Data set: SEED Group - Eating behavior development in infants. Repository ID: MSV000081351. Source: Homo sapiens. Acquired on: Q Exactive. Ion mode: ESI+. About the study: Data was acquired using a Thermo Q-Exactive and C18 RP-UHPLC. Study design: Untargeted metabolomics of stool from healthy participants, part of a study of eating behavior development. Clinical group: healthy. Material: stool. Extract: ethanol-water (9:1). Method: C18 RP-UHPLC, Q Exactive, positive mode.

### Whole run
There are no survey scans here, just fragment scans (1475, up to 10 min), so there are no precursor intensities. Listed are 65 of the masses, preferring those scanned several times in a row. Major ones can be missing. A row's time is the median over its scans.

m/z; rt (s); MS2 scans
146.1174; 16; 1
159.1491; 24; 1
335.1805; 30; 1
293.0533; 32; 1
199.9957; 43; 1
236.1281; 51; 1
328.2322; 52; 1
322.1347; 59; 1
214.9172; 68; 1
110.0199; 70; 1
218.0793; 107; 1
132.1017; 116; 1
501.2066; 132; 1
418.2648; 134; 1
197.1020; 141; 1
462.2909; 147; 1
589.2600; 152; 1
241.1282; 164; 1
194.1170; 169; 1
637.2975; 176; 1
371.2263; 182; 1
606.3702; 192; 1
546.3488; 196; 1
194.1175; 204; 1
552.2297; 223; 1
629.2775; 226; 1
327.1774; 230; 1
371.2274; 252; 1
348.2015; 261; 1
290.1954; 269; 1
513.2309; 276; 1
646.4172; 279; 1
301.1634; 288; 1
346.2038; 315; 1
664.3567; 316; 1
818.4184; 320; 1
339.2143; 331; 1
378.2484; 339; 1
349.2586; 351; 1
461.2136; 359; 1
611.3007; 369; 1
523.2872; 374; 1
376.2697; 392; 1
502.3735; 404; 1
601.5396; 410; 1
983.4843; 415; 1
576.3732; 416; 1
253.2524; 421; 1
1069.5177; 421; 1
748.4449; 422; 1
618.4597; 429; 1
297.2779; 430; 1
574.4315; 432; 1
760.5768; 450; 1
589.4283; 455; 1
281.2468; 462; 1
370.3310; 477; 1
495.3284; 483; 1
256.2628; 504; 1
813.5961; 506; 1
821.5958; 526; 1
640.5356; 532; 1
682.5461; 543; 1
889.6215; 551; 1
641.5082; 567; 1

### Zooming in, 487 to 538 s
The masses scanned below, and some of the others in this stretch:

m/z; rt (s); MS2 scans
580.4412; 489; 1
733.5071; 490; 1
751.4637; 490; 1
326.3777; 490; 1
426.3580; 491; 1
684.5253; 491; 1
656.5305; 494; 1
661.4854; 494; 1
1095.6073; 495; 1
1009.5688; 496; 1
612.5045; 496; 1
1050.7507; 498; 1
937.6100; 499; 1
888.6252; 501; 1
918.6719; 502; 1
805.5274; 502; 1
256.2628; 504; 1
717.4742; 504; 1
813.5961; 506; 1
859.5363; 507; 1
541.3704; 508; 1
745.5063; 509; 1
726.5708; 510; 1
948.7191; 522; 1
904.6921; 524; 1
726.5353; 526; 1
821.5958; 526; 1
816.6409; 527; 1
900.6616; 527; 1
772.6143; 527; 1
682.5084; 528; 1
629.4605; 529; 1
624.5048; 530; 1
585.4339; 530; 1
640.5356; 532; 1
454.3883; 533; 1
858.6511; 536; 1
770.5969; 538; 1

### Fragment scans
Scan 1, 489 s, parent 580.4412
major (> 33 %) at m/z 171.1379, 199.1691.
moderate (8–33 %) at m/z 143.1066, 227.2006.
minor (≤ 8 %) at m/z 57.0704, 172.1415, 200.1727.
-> Likely CCCCCCCCCC(=O)OCCOCCOCCOCCOCCOCCOC(=O)CCCCCCC (C30H58O9, [M+NH4]+).
Annotated peaks:
- 57.0704: C4H9+ (*CCCC)
- 143.1066: C8H15O2+ (*OC(=O)CCCCCCC)
- 171.1379: C10H19O2+
- 199.1691: C12H23O2+ (*CCOC(=O)CCCCCCCCC)
- 227.2006: C14H27O2+
Possible structures for C30H58O9 [M+NH4]+ (probability):
- CCCCCCCCCC(=O)OCCOCCOCCOCCOCCOCCOC(=O)CCCCCCC (74%)
- CCCCCCCCCC(=O)OCCOCCOCCOCCOCCOCCOC(=O)C(CC)CCCC (6%)
- other (20%)

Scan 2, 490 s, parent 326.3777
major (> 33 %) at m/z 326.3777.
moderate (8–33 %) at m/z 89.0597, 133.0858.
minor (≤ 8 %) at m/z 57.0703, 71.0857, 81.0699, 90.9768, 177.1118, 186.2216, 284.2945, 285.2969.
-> Ion formula C22H48N+; adduct and structure open.

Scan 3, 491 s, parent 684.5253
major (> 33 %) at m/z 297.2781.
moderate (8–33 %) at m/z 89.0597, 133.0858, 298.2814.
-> Low-mass fragments fit 89.0597 C4H9O2+. Commonly read as 89.0597 (polyethylene glycol unit), though other structures fit. Formula candidates: C35H74NO11+ 0.35.

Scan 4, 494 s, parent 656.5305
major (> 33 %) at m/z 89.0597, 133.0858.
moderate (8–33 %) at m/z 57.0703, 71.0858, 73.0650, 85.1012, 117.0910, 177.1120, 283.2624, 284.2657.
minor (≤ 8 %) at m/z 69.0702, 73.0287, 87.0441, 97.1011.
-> [M+NH4]+ of C34H70O10; probably CCCCCCCCCCCCCCCCOCCOCCOCCOCCOCCOCCOCCOCCOCCO or a near isomer. Class: Organooxygen compounds.
Annotated peaks:
- 57.0703: C4H9+
- 69.0702: C5H9+
- 71.0858: C5H11+
- 73.0287: C3H5O2+
- 73.0650: C4H9O+
- 85.1012: C6H13+
- 87.0441: C4H7O2+
- 97.1011: C7H13+
- 117.0910: C6H13O2+
- 283.2624: C18H35O2+

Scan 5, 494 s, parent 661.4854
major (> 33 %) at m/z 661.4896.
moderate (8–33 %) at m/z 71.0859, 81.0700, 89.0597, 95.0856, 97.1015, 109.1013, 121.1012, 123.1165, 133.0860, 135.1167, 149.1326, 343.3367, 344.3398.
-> Appears at about the same time as scan 4, and together they fit one molecule, C34H70O10, as [M+NH4]+ there and [M+Na]+ here. The ion is then C34H70NaO10+.
Annotated peaks:
- 71.0859: C5H11+
- 81.0700: C6H9+
- 95.0856: C7H11+
- 97.1015: C7H13+
- 109.1013: C8H13+
- 121.1012: C9H13+
- 123.1165: C9H15+
- 135.1167: C10H15+
- 149.1326: C11H17+
- 343.3367: C25H43+
- 661.4896: C34H70NaO10+ (precursor)

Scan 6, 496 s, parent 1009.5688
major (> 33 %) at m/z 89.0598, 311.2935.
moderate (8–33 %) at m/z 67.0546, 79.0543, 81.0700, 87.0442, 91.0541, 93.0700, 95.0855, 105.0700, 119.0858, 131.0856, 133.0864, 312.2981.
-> Low-mass fragments fit 131.0856 C10H11+, 119.0858 C9H11+, 105.0700 C8H9+, 95.0855 C7H11+, 93.0700 C7H9+, 91.0541 C7H7+, 89.0598 C4H9O2+, 87.0442 C4H7O2+, 81.0700 C6H9+, 79.0543 C6H7+, 67.0546 C5H7+. Commonly read as 91.0541 (benzyl or tropylium), 89.0598 (polyethylene glycol unit), though other structures fit.

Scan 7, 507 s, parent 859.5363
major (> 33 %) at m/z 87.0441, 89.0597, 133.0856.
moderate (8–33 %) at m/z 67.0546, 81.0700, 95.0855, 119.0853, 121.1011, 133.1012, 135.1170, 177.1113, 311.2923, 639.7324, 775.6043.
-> Low-mass fragments fit 135.1170 C10H15+, 121.1011 C9H13+, 119.0853 C9H11+, 95.0855 C7H11+, 89.0597 C4H9O2+, 87.0441 C4H7O2+, 81.0700 C6H9+, 67.0546 C5H7+. Commonly read as 89.0597 (polyethylene glycol unit), though other structures fit.

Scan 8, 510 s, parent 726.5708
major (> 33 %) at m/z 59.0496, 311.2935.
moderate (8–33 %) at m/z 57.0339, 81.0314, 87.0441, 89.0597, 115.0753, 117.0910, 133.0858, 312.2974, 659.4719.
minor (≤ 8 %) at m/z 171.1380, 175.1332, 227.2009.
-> Ion C38H80NO11+, likely [M+NH4]+ of C38H76O11; structure open. This scan alone may not settle the call.
Annotated peaks:
- 57.0339: C3H5O+
- 59.0496: C3H7O+
- 87.0441: C4H7O2+
- 115.0753: C6H11O2+
- 117.0910: C6H13O2+
- 171.1380: C10H19O2+
- 175.1332: C9H19O3+
- 227.2009: C14H27O2+
- 311.2935: C20H39O2+
Possible structures for C38H76O11 [M+NH4]+ (probability):
- CCCCCCCCCCCCCCCCCC(=O)OCCOCCOCCOCCOCCOCCOCCOCCOCCOCC (39%)
- CCCCCCCCCCCCOCCOCCOCCOCCOCCOCCOCCOCCOCCOC(=O)CCCCCCC (8%)
- CCCCCCCCC=CCCCCCCCCOCCOCCOCCOCCOCCOCCOCCOCCOCCOCCO (7%)
- CCCCCCCCCCCC(=O)OCCOCCOCCOCCOCCOCCOCCOCCOCCOCCCCCCCC (3%)
- other (43%)

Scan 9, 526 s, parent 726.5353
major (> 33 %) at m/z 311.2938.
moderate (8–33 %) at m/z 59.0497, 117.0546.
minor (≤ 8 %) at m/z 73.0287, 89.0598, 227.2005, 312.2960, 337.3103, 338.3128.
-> Tentatively CCCCCCCCCCCCCCCCCC(=O)OCCOCCOCCOCCOCCOCCOCCOCCOCCC(=O)O or a related isomer (C37H72O12, [M+NH4]+).
Annotated peaks:
- 59.0497: C3H7O+
- 89.0598: C4H9O2+
- 117.0546: C5H9O3+
- 227.2005: C14H27O2+
- 311.2938: C20H39O2+
- 337.3103: C22H41O2+

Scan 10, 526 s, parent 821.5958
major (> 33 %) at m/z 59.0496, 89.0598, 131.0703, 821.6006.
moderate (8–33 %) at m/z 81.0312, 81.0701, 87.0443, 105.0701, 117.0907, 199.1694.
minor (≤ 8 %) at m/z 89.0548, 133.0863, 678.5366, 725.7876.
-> Ion C42H86NaO13+, likely [M+Na]+ of C42H86O13; structure open. This ion alone may not settle the call.
Annotated peaks:
- 59.0496: C3H7O+
- 81.0312: C3H6NaO+
- 81.0701: C6H9+
- 87.0443: C4H7O2+
- 89.0598: C4H9O2+
- 105.0701: C8H9+
- 117.0907: C6H13O2+
- 131.0703: C6H11O3+
- 199.1694: C12H23O2+
- 821.6006: C42H86NaO13+ (precursor)

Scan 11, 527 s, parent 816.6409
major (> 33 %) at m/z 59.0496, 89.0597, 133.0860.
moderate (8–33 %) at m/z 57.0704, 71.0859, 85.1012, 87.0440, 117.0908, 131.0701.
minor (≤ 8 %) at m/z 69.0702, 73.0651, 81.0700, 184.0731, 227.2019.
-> Appears at about the same time as scan 10, and the two masses fit one molecule, C42H86O13, as [M+Na]+ there and [M+NH4]+ here. Tentatively CCCCCCCCCCCCCCCCCCOCCOCCOCCOCCOCCOCCOCCOCCOCCOCCOCCOCCO or a related isomer (C42H86O13, [M+NH4]+).
Annotated peaks:
- 57.0704: C4H9+
- 59.0496: C3H7O+
- 69.0702: C5H9+
- 71.0859: C5H11+
- 73.0651: C4H9O+
- 81.0700: C6H9+
- 85.1012: C6H13+
- 87.0440: C4H7O2+
- 89.0597: C4H9O2+
- 117.0908: C6H13O2+
- 131.0701: C6H11O3+
Possible structures for C42H86O13 [M+NH4]+ (probability):
- CCCCCCCCCCCCCCCCCCOCCOCCOCCOCCOCCOCCOCCOCCOCCOCCOCCOCCO (18%)
- other (82%)

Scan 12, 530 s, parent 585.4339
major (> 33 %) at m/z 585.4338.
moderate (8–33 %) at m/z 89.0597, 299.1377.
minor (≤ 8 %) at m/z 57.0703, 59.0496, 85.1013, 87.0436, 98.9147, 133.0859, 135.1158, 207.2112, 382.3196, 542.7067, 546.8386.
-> Ion C31H62NaO8+, likely [M+Na]+ of C31H62O8; structure open. This scan alone may not settle the call.
Annotated peaks:
- 57.0703: C4H9+
- 59.0496: C3H7O+
- 85.1013: C6H13+
- 87.0436: C4H7O2+
- 135.1158: C10H15+
- 207.2112: C15H27+
- 585.4338: C31H62NaO8+ (precursor)
Possible structures for C31H62O8 [M+Na]+ (probability):
- CCCCCCCCCCCC(=O)OCCOCCOCCOCCOCCOCCOCCCCCCC (39%)
- other (61%)

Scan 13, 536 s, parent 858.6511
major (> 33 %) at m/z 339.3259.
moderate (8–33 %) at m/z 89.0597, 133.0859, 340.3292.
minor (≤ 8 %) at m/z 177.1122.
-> Ion C44H92NO14+, likely [M+NH4]+ of C44H88O14; structure open.
Annotated peaks:
- 89.0597: C4H9O2+
- 339.3259: C22H43O2+
Possible structures for C44H88O14 [M+NH4]+ (probability):
- CCCCCCCCCCCCCCCCCCCC(=O)OCCOCCOCCOCCOCCOCCOCCOCCOCCOCCOCCOCCO (in silico) (18%)
- CCCCCCCCC=CCCCCCCCCOCCOCCOCCOCCOCCOCCOCCOCCOCCOCCOCCOCCOCCO (in silico) (3%)
- other (79%)

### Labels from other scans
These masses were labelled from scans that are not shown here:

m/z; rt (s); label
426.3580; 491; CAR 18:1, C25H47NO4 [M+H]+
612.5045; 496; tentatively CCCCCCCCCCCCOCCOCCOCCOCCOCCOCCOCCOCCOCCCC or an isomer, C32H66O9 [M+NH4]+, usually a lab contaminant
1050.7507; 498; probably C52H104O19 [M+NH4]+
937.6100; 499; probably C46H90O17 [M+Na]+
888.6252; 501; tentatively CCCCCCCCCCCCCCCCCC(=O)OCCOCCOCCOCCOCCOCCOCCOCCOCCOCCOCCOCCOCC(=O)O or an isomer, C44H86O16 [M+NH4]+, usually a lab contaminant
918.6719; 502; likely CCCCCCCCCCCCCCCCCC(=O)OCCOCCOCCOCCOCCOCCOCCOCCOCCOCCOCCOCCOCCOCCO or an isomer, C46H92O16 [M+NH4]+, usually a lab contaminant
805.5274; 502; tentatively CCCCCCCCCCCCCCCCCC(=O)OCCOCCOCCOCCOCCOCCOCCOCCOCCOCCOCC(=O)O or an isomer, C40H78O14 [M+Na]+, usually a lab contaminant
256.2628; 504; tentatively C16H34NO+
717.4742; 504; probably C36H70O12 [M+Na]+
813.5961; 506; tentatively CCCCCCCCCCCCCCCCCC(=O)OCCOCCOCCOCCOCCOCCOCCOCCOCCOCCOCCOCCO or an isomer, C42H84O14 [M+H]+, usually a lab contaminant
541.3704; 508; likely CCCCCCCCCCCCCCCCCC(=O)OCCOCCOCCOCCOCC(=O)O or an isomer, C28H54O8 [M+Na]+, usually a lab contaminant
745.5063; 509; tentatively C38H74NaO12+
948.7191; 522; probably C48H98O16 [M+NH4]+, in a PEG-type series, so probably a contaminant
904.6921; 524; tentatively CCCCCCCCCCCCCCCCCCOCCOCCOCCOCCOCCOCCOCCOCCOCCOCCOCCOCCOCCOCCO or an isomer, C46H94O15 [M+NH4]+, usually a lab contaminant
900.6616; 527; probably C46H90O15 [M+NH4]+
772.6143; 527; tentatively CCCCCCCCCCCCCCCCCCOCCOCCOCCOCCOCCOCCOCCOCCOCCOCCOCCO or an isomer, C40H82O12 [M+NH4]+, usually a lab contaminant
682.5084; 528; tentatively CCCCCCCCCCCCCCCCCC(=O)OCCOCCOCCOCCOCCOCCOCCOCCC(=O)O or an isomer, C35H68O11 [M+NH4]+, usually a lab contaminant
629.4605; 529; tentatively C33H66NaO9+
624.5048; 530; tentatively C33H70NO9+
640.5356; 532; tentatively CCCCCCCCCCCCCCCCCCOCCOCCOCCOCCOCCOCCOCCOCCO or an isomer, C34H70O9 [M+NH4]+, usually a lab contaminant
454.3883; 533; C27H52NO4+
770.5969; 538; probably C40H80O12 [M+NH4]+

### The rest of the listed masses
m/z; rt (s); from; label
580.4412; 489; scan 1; likely CCCCCCCCCC(=O)OCCOCCOCCOCCOCCOCCOC(=O)CCCCCCC, C30H58O9 [M+NH4]+, usually a lab contaminant
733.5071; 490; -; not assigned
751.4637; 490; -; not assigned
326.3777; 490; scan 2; probably C22H48N+
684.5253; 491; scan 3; not assigned
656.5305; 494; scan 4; likely CCCCCCCCCCCCCCCCOCCOCCOCCOCCOCCOCCOCCOCCOCCO or an isomer, C34H70O10 [M+NH4]+, usually a lab contaminant
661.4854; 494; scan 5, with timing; probably [M+Na]+ of the molecule that gives 656.5305 (likely CCCCCCCCCCCCCCCCOCCOCCOCCOCCOCCOCCOCCOCCOCCO or an isomer), usually a lab contaminant
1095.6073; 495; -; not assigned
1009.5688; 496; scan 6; not assigned
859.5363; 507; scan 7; not assigned
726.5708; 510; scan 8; probably C38H76O11 [M+NH4]+
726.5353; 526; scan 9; tentatively CCCCCCCCCCCCCCCCCC(=O)OCCOCCOCCOCCOCCOCCOCCOCCOCCC(=O)O or an isomer, C37H72O12 [M+NH4]+, usually a lab contaminant
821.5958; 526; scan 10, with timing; probably [M+Na]+ of the molecule that gives 816.6409 (C42H86O13), usually a lab contaminant
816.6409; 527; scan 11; tentatively CCCCCCCCCCCCCCCCCCOCCOCCOCCOCCOCCOCCOCCOCCOCCOCCOCCOCCO or an isomer, C42H86O13 [M+NH4]+, usually a lab contaminant
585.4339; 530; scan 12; probably C31H62O8 [M+Na]+
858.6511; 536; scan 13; probably C44H88O14 [M+NH4]+

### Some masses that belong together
- At 494 s, 2 masses probably come from one molecule, likely CCCCCCCCCCCCCCCCOCCOCCOCCOCCOCCOCCOCCOCCOCCO or an isomer (C34H70O10), usually a lab contaminant: 656.5305 [M+NH4]+ and 661.4854 [M+Na]+.
- At 527 s, 2 masses probably come from one molecule, tentatively CCCCCCCCCCCCCCCCCCOCCOCCOCCOCCOCCOCCOCCOCCOCCOCCOCCOCCO or an isomer (C42H86O13), usually a lab contaminant: 816.6409 [M+NH4]+ and 821.5958 [M+Na]+.